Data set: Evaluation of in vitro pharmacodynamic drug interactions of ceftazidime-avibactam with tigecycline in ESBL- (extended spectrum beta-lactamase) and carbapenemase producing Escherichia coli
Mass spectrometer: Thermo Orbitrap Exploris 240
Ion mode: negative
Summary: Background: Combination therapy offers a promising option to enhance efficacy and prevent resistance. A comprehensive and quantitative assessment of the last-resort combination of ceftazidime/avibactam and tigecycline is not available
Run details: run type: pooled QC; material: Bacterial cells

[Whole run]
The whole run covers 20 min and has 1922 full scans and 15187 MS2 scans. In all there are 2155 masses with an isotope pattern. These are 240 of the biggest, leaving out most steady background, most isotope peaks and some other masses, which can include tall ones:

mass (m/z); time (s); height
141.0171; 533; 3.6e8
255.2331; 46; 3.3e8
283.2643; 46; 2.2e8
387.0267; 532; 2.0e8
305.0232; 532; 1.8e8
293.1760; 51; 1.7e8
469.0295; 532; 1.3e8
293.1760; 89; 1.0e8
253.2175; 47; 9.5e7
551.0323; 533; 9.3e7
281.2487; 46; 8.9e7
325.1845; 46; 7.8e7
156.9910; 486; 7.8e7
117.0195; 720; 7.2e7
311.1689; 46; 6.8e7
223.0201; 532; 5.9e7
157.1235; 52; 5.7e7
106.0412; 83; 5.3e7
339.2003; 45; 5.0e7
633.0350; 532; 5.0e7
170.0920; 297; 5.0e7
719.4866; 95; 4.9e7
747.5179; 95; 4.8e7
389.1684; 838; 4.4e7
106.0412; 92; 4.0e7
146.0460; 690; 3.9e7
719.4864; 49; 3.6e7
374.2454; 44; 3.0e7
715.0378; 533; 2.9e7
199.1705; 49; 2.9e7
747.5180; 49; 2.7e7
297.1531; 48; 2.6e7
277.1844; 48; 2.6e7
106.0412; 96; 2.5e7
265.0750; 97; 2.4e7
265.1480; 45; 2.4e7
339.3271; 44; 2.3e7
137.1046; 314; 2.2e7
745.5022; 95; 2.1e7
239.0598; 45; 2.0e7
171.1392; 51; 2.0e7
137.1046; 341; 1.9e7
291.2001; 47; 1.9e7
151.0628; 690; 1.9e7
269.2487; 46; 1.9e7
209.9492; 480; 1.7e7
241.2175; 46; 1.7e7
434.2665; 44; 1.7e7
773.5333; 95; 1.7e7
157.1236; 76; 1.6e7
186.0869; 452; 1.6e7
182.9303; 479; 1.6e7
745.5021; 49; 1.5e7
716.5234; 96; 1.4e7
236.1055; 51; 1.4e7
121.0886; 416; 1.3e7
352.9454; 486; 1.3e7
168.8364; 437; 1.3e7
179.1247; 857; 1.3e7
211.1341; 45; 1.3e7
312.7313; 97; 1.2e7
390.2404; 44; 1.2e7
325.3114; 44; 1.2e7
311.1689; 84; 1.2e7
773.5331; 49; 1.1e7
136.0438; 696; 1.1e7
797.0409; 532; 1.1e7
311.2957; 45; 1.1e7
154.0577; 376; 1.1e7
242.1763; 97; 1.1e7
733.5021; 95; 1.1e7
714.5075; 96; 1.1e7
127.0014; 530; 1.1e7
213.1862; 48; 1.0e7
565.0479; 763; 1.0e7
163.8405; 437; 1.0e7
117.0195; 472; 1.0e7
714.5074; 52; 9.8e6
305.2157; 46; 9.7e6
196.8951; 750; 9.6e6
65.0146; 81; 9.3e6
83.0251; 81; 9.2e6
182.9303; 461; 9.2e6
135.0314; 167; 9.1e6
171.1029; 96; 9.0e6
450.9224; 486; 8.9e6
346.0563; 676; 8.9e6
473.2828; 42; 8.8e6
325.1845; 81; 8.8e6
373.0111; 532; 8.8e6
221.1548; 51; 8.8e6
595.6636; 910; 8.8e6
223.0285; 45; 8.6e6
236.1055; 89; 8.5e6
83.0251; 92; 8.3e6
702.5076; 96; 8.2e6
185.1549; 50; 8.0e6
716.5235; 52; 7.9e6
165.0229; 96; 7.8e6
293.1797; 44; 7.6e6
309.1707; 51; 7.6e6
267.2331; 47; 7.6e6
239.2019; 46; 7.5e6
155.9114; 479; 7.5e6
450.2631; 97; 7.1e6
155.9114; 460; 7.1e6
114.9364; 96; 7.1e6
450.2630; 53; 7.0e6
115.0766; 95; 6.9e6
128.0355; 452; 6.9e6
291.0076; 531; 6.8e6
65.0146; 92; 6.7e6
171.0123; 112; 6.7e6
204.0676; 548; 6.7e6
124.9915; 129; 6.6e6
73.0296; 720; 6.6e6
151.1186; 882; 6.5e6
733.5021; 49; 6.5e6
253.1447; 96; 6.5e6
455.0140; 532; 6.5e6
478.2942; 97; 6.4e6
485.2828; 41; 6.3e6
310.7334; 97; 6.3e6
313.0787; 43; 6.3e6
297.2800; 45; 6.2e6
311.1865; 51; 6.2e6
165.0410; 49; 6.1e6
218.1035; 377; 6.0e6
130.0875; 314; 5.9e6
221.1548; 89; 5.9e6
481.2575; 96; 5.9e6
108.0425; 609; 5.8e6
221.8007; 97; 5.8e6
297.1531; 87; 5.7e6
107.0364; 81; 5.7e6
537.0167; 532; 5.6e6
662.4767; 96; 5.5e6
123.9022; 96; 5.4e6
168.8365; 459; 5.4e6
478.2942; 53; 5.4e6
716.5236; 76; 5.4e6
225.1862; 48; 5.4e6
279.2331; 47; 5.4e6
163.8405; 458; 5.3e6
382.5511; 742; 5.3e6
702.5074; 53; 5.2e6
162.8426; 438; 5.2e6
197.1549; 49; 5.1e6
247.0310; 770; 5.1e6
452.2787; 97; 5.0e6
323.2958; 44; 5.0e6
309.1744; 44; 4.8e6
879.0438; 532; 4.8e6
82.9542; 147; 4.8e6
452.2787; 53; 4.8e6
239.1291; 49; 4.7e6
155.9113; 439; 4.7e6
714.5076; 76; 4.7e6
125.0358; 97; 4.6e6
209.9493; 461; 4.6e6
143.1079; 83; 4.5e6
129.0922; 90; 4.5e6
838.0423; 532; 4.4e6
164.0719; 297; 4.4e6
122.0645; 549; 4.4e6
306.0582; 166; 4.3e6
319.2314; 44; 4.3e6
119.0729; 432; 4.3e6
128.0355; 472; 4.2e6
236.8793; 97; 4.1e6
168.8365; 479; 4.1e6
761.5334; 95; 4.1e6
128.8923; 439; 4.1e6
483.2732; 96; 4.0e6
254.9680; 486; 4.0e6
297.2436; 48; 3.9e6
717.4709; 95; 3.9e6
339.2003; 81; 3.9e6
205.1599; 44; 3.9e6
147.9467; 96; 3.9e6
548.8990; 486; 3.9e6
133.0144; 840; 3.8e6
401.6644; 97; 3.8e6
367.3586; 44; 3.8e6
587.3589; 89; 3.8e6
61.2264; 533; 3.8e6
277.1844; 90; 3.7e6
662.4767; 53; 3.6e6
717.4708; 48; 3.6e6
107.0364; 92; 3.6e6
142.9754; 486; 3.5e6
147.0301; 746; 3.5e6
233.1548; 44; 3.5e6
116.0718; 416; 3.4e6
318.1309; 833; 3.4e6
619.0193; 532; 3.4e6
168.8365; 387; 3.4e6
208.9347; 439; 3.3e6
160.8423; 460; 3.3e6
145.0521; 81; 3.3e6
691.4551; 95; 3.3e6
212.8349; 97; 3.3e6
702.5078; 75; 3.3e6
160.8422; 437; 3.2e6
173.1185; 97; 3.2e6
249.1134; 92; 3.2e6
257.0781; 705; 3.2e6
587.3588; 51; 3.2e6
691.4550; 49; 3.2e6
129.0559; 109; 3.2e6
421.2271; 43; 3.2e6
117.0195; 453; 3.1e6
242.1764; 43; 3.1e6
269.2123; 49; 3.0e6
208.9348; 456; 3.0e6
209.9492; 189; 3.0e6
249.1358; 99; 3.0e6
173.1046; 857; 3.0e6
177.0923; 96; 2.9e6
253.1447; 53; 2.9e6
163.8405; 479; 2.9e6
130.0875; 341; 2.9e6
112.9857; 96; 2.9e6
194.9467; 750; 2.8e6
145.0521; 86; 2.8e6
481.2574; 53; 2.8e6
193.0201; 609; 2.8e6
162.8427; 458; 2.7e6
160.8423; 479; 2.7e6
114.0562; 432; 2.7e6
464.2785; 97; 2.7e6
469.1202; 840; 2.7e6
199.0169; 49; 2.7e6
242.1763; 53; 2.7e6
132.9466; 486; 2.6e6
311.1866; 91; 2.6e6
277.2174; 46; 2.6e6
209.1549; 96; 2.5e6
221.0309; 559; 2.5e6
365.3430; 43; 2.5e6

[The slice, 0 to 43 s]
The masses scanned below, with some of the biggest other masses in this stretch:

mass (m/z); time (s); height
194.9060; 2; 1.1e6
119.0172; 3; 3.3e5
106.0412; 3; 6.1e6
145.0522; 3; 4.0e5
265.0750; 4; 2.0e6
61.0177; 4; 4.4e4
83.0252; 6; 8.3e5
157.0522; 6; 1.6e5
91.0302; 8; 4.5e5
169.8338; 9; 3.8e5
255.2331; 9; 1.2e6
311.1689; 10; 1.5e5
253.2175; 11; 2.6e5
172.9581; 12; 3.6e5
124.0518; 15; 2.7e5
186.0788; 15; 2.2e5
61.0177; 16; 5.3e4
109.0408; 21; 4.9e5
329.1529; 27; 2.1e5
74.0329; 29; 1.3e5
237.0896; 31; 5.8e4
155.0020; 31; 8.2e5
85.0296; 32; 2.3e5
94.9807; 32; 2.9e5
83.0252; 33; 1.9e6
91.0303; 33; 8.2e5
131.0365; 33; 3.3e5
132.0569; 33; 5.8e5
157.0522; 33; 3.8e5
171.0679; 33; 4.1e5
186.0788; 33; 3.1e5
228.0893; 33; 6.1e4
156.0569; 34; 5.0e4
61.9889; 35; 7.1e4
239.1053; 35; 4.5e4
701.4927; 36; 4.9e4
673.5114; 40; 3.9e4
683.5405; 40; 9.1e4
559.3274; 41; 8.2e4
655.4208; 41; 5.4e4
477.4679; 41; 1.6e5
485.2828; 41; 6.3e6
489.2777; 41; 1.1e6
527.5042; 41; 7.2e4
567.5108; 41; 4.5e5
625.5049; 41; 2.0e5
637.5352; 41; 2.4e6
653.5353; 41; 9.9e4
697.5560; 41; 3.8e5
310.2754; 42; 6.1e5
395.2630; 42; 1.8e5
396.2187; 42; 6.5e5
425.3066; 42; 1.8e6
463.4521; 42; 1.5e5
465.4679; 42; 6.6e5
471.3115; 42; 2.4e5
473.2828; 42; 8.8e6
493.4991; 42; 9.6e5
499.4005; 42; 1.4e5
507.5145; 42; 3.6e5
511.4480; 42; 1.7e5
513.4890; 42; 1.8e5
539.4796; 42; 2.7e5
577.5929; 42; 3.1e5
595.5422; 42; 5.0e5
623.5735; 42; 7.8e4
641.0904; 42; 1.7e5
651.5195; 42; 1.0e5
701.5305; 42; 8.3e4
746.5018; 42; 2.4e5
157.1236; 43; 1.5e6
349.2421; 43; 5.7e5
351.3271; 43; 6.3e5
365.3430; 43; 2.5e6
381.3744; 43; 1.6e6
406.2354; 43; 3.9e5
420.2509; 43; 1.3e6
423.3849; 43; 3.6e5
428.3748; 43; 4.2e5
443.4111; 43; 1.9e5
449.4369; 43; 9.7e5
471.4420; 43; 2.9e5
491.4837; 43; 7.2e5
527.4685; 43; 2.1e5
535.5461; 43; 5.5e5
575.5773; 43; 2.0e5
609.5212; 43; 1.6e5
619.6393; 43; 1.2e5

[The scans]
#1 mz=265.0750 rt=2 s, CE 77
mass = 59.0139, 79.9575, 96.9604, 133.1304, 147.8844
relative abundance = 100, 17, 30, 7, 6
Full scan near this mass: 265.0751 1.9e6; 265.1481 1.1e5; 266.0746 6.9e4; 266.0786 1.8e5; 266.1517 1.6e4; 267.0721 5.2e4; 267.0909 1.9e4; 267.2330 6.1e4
Tentative composition C10H17O6S-. A better scan would help confirm this. Estimated probability 0.79.
Fragment ions: 59.0139 C2H3O2-; 96.9604 HO4S-

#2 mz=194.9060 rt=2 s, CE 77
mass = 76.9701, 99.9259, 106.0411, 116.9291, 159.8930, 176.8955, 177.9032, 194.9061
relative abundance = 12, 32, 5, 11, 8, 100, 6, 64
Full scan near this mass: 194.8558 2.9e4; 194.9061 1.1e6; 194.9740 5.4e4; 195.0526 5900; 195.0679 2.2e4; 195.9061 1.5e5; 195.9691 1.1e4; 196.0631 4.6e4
Likely inorganic or metal-containing ion. Estimated probability 0.80.

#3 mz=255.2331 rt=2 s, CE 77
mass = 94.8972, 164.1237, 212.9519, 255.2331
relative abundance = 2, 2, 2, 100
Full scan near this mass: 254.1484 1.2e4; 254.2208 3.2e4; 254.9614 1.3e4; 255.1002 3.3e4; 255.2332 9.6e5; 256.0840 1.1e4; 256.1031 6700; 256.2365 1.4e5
Ion formula C16H31O2-; adduct and structure open.

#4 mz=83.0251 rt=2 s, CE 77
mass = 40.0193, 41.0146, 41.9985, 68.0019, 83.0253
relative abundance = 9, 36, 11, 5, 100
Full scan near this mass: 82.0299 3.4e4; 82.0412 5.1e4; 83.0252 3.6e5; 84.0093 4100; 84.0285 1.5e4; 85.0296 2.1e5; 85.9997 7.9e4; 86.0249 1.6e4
Ion formula C3H3N2O-; adduct and structure open. Estimated probability 1.00.
Fragment ions: 40.0193 C2H2N- (loss of HNCO); 41.9985 CNO- (loss of C2H3N); 68.0019 C2N2O-•; 83.0253 C3H3N2O- precursor

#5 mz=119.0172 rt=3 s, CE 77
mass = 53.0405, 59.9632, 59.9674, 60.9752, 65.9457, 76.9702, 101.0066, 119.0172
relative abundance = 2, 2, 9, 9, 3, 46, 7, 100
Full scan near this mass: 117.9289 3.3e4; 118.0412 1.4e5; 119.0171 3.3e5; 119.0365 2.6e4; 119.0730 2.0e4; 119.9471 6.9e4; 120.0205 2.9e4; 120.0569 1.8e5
Tentative composition C4H7O2S-. Estimated probability 0.51.
Fragment ions: 53.0405 C4H5- (loss of H2O2S); 60.9752 CHOS- (loss of C3H6O); 76.9702 CHO2S- (loss of C3H6); 101.0066 C4H5OS- (loss of H2O); 119.0172 C4H7O2S- precursor

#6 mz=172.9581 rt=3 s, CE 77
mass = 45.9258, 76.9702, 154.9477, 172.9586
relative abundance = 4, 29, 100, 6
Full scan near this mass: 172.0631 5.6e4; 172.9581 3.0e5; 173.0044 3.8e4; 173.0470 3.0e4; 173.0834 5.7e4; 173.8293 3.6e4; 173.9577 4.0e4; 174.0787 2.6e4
Ion formula C2H5O5S2-; adduct and structure open. A better scan would help confirm this. Estimated probability 0.91.
Fragment ions: 76.9702 CHO2S- (loss of CH4O3S); 154.9477 C2H3O4S2- (loss of H2O); 172.9586 C2H5O5S2- precursor

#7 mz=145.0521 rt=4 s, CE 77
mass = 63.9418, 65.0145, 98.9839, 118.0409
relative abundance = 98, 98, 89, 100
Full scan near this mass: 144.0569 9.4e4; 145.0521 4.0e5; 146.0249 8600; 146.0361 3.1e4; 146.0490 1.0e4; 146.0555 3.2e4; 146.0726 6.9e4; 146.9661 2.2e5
C7H5N4-; most likely C7H6N4 as [M-H]-. No structure assigned. Estimated probability 0.88.
Fragment ions: 65.0145 C3HN2- (loss of C4H4N2); 118.0409 C6H4N3- (loss of HCN)
Structure candidates for C7H6N4 [M-H]-, most likely first: 2-(1H-pyrazol-5-yl)pyrazine, c1cnc(-c2ccn[nH]2)cn1, p=0.12; 3,5,8,10-tetrazatricyclo[6.2.1.02,6]undeca-1,3,6,9-tetraene, C1=NC2=c3nc[nH]c3=CN1C2, p=0.07; 2-(1H-pyrazol-4-yl)pyrazine, c1cnc(-c2cn[nH]c2)cn1, p=0.03; other, p=0.78

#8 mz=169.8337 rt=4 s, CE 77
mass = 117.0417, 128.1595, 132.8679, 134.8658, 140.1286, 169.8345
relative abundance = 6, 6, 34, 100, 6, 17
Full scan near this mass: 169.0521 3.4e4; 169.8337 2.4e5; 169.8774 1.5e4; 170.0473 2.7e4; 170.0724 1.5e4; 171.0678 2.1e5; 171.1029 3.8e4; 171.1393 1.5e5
Likely inorganic or metal-containing ion. Estimated probability 0.65.

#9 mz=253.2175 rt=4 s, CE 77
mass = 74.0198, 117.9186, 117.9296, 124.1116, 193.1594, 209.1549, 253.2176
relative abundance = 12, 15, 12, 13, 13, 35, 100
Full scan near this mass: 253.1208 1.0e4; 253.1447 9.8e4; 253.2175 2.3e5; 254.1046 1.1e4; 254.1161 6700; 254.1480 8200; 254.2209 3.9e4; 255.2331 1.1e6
A weak lead: FA 16:1, C16H30O2, [M-H]-.

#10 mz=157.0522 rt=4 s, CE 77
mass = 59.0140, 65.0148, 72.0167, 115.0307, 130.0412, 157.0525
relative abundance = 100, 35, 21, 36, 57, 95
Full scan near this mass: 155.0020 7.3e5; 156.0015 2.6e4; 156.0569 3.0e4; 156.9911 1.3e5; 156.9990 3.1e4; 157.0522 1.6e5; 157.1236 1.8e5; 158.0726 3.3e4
C8H5N4-; most likely C8H6N4 as [M-H]-. No structure assigned. Estimated probability 0.93. The spectrum may be mixed.
Fragment ions: 65.0148 C3HN2- (loss of C5H4N2); 130.0412 C7H4N3- (loss of HCN); 157.0525 C8H5N4- precursor
Structure candidates for C8H6N4 [M-H]-, most likely first: [3-(cyanoamino)phenyl]cyanamide, N#CNc1cccc(NC#N)c1, p=0.05; [2-(cyanoamino)phenyl]cyanamide, N#CNc1ccccc1NC#N, p=0.05; quinoxaline-2,3-diimine, N=C1N=c2ccccc2=NC1=N, p=0.05; [4-(cyanoamino)phenyl]cyanamide, N#CNc1ccc(NC#N)cc1, p=0.04; other, p=0.81

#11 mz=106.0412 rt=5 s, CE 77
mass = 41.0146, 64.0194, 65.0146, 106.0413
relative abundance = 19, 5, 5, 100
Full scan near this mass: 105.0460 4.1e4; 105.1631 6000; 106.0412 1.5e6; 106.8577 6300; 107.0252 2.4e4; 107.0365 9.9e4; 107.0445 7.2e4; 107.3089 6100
Ion formula C5H4N3-; adduct and structure open. Estimated probability 1.00.
Fragment ions: 64.0194 C4H2N- (loss of CH2N2); 65.0146 C3HN2- (loss of C2H3N); 106.0413 C5H4N3- precursor

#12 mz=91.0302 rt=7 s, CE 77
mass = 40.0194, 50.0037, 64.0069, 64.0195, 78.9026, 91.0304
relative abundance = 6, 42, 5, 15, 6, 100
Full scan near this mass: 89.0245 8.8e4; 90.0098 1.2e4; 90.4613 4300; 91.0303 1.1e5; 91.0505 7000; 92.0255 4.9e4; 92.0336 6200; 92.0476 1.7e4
Ion formula C5H3N2-; adduct and structure open. Estimated probability 1.00.
Fragment ions: 50.0037 C3N- (loss of C2H3N); 64.0069 C3N2-•; 64.0195 C4H2N- (loss of HCN); 91.0304 C5H3N2- precursor

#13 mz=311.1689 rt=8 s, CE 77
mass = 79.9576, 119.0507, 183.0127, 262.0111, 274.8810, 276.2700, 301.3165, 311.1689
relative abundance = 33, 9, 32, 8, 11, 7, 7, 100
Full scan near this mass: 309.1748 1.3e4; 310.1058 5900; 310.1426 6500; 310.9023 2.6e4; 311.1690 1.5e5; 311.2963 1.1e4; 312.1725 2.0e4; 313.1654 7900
C17H27O3S-; most likely C17H28O3S as [M-H]-. No structure assigned. Estimated probability 0.96. Class: Benzene and substituted derivatives.
Fragment ions: 119.0507 C8H7O-; 183.0127 C8H7O3S-; 311.1689 C17H27O3S- precursor
Structure candidates for C17H28O3S [M-H]-, most likely first: 4-undecan-3-ylbenzenesulfonic acid, CCCCCCCCC(CC)c1ccc(S(=O)(=O)O)cc1, p=0.14; 4-undecan-2-ylbenzenesulfonic acid, CCCCCCCCCC(C)c1ccc(S(=O)(=O)O)cc1, p=0.08; other, p=0.78

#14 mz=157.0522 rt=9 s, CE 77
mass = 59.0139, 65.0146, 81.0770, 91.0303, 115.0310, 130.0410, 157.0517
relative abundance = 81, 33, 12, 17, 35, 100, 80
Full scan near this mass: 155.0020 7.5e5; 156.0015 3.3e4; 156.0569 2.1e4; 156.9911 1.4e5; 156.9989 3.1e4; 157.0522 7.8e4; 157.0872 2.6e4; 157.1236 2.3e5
C8H5N4-; most likely C8H6N4 as [M-H]-. No structure assigned. Estimated probability 0.93.
Fragment ions: 65.0146 C3HN2- (loss of C5H4N2); 91.0303 C5H3N2- (loss of C3H2N2); 130.0410 C7H4N3- (loss of HCN); 157.0517 C8H5N4- precursor
Structure candidates for C8H6N4 [M-H]-, most likely first: [3-(cyanoamino)phenyl]cyanamide, N#CNc1cccc(NC#N)c1, p=0.05; [2-(cyanoamino)phenyl]cyanamide, N#CNc1ccccc1NC#N, p=0.05; quinoxaline-2,3-diimine, N=C1N=c2ccccc2=NC1=N, p=0.05; [4-(cyanoamino)phenyl]cyanamide, N#CNc1ccc(NC#N)cc1, p=0.04; other, p=0.81

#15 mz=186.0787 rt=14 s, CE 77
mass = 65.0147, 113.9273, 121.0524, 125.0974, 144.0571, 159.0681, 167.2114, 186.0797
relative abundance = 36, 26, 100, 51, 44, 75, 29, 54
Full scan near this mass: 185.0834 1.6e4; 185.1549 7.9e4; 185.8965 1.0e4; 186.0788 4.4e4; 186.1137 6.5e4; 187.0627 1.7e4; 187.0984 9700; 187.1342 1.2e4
C9H8N5-; most likely C9H9N5 as [M-H]-. No structure assigned. Estimated probability 0.92.
Fragment ions: 65.0147 C3HN2-; 121.0524 C5H5N4- (loss of C4H3N); 144.0571 C8H6N3- (loss of CH2N2); 159.0681 C8H7N4- (loss of HCN); 186.0797 C9H8N5- precursor

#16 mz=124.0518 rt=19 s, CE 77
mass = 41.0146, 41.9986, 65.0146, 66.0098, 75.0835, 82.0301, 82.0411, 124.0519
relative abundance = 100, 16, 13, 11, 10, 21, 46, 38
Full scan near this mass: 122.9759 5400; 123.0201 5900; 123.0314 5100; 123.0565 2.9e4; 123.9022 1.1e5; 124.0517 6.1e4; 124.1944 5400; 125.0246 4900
Ion formula C5H6N3O-; adduct and structure open. Estimated probability 1.00.
Fragment ions: 41.9986 CNO- (loss of C4H6N2); 65.0146 C3HN2- (loss of C2H5NO); 82.0301 C4H4NO- (loss of CH2N2); 82.0411 C3H4N3- (loss of C2H2O); 124.0519 C5H6N3O- precursor

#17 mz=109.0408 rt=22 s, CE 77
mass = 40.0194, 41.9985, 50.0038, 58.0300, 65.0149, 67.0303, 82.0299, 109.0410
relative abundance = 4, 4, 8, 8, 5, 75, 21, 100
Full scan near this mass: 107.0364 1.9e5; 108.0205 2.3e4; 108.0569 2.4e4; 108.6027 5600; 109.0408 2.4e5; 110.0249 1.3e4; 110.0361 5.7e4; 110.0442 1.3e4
C5H5N2O-; most likely C5H6N2O as [M-H]-. No structure assigned. Estimated probability 0.99.
Fragment ions: 40.0194 C2H2N- (loss of C3H3NO); 41.9985 CNO- (loss of C4H5N); 50.0038 C3N- (loss of C2H5NO); 65.0149 C3HN2- (loss of C2H4O); 67.0303 C3H3N2- (loss of C2H2O); 82.0299 C4H4NO- (loss of HCN); 109.0410 C5H5N2O- precursor
Structure candidates for C5H6N2O [M-H]-, most likely first: N-[(Z)-2-cyanoethenyl]acetamide, CC(=O)NC=CC#N, p=0.31; N-(1-cyanoethenyl)acetamide, C=C(C#N)NC(C)=O, p=0.08; other, p=0.61

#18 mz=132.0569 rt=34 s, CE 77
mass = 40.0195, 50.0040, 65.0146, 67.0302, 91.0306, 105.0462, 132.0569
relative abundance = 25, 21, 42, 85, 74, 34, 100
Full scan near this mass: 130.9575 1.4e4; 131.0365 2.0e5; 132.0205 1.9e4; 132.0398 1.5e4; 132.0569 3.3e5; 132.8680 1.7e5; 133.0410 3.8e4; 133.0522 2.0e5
Ion formula C7H6N3-; adduct and structure open. Estimated probability 1.00.
Fragment ions: 40.0195 C2H2N- (loss of C5H4N2); 50.0040 C3N- (loss of C4H6N2); 65.0146 C3HN2- (loss of C4H5N); 67.0302 C3H3N2- (loss of C4H3N); 91.0306 C5H3N2- (loss of C2H3N); 105.0462 C6H5N2- (loss of HCN); 132.0569 C7H6N3- precursor

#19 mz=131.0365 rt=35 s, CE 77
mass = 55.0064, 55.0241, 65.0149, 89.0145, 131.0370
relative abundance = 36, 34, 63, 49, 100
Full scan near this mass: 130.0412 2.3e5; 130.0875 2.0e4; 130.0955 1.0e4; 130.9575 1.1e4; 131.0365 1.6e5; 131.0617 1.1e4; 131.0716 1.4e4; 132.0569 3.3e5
Ion formula C6H3N4-; adduct and structure open. A better scan would help confirm this. Estimated probability 0.98.
Fragment ions: 65.0149 C3HN2- (loss of C3H2N2); 131.0370 C6H3N4- precursor

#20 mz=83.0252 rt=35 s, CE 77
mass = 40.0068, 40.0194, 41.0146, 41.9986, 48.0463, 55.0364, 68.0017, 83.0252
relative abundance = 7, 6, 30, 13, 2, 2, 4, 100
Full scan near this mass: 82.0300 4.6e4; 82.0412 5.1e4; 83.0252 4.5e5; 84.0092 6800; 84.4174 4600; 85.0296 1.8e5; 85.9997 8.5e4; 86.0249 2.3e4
Ion formula C3H3N2O-; adduct and structure open. Estimated probability 1.00.
Fragment ions: 40.0194 C2H2N- (loss of HNCO); 41.9986 CNO- (loss of C2H3N); 68.0017 C2N2O-•; 83.0252 C3H3N2O- precursor

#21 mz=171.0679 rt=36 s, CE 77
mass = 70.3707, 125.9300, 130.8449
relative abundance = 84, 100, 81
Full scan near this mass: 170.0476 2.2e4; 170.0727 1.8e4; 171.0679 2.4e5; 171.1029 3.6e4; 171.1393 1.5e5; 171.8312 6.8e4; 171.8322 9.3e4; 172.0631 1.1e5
Ion formula C9H7N4-; adduct and structure open. A better scan would help confirm this.

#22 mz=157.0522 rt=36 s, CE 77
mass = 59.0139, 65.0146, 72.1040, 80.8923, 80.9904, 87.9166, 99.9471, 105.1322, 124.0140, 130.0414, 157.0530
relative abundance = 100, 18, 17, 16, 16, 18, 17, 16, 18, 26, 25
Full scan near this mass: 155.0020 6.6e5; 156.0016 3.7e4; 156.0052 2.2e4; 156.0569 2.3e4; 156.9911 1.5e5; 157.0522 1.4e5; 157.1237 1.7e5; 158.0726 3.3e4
Ion formula C8H5N4-; adduct and structure open. A better scan would help confirm this. Much of the strong signal is not assigned to this ion. The spectrum may be mixed.

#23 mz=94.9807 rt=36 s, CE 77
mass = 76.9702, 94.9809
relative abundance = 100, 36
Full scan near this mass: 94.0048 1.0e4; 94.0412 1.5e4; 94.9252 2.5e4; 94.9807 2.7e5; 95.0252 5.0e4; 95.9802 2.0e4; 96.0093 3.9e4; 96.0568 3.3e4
CH3O3S-; most likely CH4O3S as [M-H]-. No structure assigned. A better scan would help confirm this. Estimated probability 0.71.
Fragment ions: 76.9702 CHO2S- (loss of H2O); 94.9809 CH3O3S- precursor
Structure candidates for CH4O3S [M-H]-, most likely first: Methanesulfonic acid, CS(=O)(=O)O, p=0.29; C=S(=O)(O)O, p=0.05; hydroxymethanesulfinic acid, O=S(O)CO, p=0.03; other, p=0.63

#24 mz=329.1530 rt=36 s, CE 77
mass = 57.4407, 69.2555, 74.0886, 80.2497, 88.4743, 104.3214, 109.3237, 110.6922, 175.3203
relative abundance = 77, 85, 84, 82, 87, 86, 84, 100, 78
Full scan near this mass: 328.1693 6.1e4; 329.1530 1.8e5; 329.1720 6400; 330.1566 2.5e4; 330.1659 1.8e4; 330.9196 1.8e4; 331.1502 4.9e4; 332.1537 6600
Tentative composition C17H26ClO4-. A better scan would help confirm this. Much of the strong signal is not assigned to this ion.

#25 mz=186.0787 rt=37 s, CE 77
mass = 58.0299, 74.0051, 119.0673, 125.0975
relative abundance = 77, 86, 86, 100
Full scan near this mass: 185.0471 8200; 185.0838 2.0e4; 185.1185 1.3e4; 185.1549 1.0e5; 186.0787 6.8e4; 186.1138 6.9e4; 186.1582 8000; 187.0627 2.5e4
Ion formula C9H8N5-; adduct and structure open. A better scan would help confirm this. The spectrum may be mixed.

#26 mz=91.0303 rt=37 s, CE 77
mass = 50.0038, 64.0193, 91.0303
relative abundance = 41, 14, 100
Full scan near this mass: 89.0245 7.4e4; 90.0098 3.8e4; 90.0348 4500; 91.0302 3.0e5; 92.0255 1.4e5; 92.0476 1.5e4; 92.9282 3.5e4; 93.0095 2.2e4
C5H3N2-; most likely C5H4N2 as [M-H]-. No structure assigned. Estimated probability 0.98.
Fragment ions: 50.0038 C3N- (loss of C2H3N); 64.0193 C4H2N- (loss of HCN); 91.0303 C5H3N2- precursor
Structure candidates for C5H4N2 [M-H]-, most likely first: Pyrrole-2-carbonitrile, N#Cc1ccc[nH]1, p=0.11; 1H-pyrrole-3-carbonitrile, N#Cc1cc[nH]c1, p=0.07; pent-2-enedinitrile, N#CC=CCC#N, p=0.03; other, p=0.79

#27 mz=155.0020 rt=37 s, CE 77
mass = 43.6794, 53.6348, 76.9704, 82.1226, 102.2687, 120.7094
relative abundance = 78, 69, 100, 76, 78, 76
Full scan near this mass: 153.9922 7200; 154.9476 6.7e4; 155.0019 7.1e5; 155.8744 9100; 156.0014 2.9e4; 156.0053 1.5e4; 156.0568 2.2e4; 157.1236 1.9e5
Tentative composition C3H7O5S-. A better scan would help confirm this.

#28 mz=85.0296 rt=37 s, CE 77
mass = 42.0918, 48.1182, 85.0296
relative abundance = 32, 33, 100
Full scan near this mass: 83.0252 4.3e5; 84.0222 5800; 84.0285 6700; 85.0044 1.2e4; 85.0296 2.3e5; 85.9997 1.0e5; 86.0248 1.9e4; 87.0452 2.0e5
Tentative composition C4H5O2-. A better scan would help confirm this.

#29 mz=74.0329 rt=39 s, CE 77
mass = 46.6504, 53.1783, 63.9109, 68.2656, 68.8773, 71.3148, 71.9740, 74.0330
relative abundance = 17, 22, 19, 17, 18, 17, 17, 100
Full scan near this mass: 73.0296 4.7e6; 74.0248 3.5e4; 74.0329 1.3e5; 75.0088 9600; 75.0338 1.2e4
Tentative composition C3H5O2-. What was isolated is the M+1 isotope of that ion.

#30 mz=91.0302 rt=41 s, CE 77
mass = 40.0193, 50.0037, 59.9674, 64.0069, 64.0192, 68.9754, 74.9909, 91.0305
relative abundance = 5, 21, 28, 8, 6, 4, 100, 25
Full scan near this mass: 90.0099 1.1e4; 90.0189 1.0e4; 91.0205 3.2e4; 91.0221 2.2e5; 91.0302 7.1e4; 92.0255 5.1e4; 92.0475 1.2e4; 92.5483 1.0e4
Ion formula C5H3N2-; adduct and structure open. A better scan would help confirm this. Much of the strong signal is not assigned to this ion. The spectrum may be mixed.

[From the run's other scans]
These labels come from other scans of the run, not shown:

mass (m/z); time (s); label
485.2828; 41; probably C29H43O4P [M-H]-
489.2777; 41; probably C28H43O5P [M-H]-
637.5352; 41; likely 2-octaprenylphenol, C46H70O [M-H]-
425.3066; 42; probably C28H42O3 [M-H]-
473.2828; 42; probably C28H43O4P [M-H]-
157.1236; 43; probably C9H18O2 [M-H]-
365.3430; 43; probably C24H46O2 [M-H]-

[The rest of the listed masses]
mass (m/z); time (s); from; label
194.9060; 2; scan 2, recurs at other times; probably an inorganic or metal-containing ion (perhaps background, or a peak's tail)
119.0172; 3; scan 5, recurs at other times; tentatively C4H7O2S- (perhaps background, or a peak's tail)
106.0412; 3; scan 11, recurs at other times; C5H4N3- (perhaps background, or a peak's tail)
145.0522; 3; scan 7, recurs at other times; probably C7H6N4 [M-H]- (perhaps background, or a peak's tail)
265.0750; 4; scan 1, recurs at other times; tentatively C10H17O6S- (perhaps background, or a peak's tail)
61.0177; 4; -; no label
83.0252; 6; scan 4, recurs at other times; C3H3N2O- (perhaps background, or a peak's tail)
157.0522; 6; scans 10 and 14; probably C8H6N4 [M-H]- (the spectrum may be mixed)
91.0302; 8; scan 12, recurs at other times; C5H3N2- (perhaps background, or a peak's tail)
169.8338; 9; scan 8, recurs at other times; probably an inorganic or metal-containing ion (perhaps background, or a peak's tail)
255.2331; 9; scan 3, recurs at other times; probably C16H31O2- (perhaps background, or a peak's tail)
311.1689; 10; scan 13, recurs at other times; probably C17H28O3S [M-H]- (perhaps background, or a peak's tail)
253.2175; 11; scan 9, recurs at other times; tentatively FA 16:1, C16H30O2 [M-H]- (perhaps background, or a peak's tail)
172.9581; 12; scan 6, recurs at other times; probably C2H5O5S2- (perhaps background, or a peak's tail)
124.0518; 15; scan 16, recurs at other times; C5H6N3O- (perhaps background, or a peak's tail)
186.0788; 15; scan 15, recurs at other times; probably C9H9N5 [M-H]- (perhaps background, or a peak's tail)
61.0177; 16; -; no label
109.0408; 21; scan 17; probably C5H6N2O [M-H]-
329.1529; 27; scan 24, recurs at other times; tentatively C17H26ClO4- (the spectrum may be mixed) (perhaps background, or a peak's tail)
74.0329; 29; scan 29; perhaps an isotope peak of C3H5O2-
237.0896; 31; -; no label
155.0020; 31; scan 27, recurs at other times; tentatively C3H7O5S- (perhaps background, or a peak's tail)
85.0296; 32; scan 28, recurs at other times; tentatively C4H5O2- (perhaps background, or a peak's tail)
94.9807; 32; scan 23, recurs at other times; probably CH4O3S [M-H]- (perhaps background, or a peak's tail)
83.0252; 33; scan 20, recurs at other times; C3H3N2O- (perhaps background, or a peak's tail)
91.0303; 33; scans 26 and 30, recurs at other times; probably C5H4N2 [M-H]- (perhaps background, or a peak's tail)
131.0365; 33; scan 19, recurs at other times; probably C6H3N4- (perhaps background, or a peak's tail)
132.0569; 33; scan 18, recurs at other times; C7H6N3- (perhaps background, or a peak's tail)
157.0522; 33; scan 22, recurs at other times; probably C8H5N4- (the spectrum may be mixed) (perhaps background, or a peak's tail)
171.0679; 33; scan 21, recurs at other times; probably C9H7N4- (perhaps background, or a peak's tail)
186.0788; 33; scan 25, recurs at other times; probably C9H8N5- (the spectrum may be mixed) (perhaps background, or a peak's tail)
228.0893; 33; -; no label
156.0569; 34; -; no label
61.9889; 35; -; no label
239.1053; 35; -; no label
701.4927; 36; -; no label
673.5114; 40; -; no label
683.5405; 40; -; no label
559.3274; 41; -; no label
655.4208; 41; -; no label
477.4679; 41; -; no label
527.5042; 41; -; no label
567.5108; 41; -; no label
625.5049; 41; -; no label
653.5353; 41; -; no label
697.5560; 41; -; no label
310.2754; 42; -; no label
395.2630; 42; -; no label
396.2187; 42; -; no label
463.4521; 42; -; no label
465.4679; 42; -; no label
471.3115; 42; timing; probably [M+HCOO]- of the molecule that gives 425.3066 (C28H42O3)
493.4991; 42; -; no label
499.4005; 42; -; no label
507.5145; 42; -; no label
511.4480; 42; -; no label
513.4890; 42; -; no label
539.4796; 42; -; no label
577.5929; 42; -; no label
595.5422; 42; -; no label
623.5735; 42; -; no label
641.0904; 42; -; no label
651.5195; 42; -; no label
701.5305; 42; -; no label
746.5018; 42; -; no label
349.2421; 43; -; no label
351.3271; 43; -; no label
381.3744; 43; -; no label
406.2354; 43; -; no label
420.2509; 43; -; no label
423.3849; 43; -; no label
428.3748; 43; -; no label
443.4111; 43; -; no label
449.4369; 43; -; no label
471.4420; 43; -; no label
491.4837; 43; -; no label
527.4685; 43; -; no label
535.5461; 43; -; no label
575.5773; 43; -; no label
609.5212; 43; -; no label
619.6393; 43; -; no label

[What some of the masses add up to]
- At 42 s, 2 masses probably come from one molecule, C28H42O3: 425.3066 [M-H]- and 471.3115 [M+HCOO]-.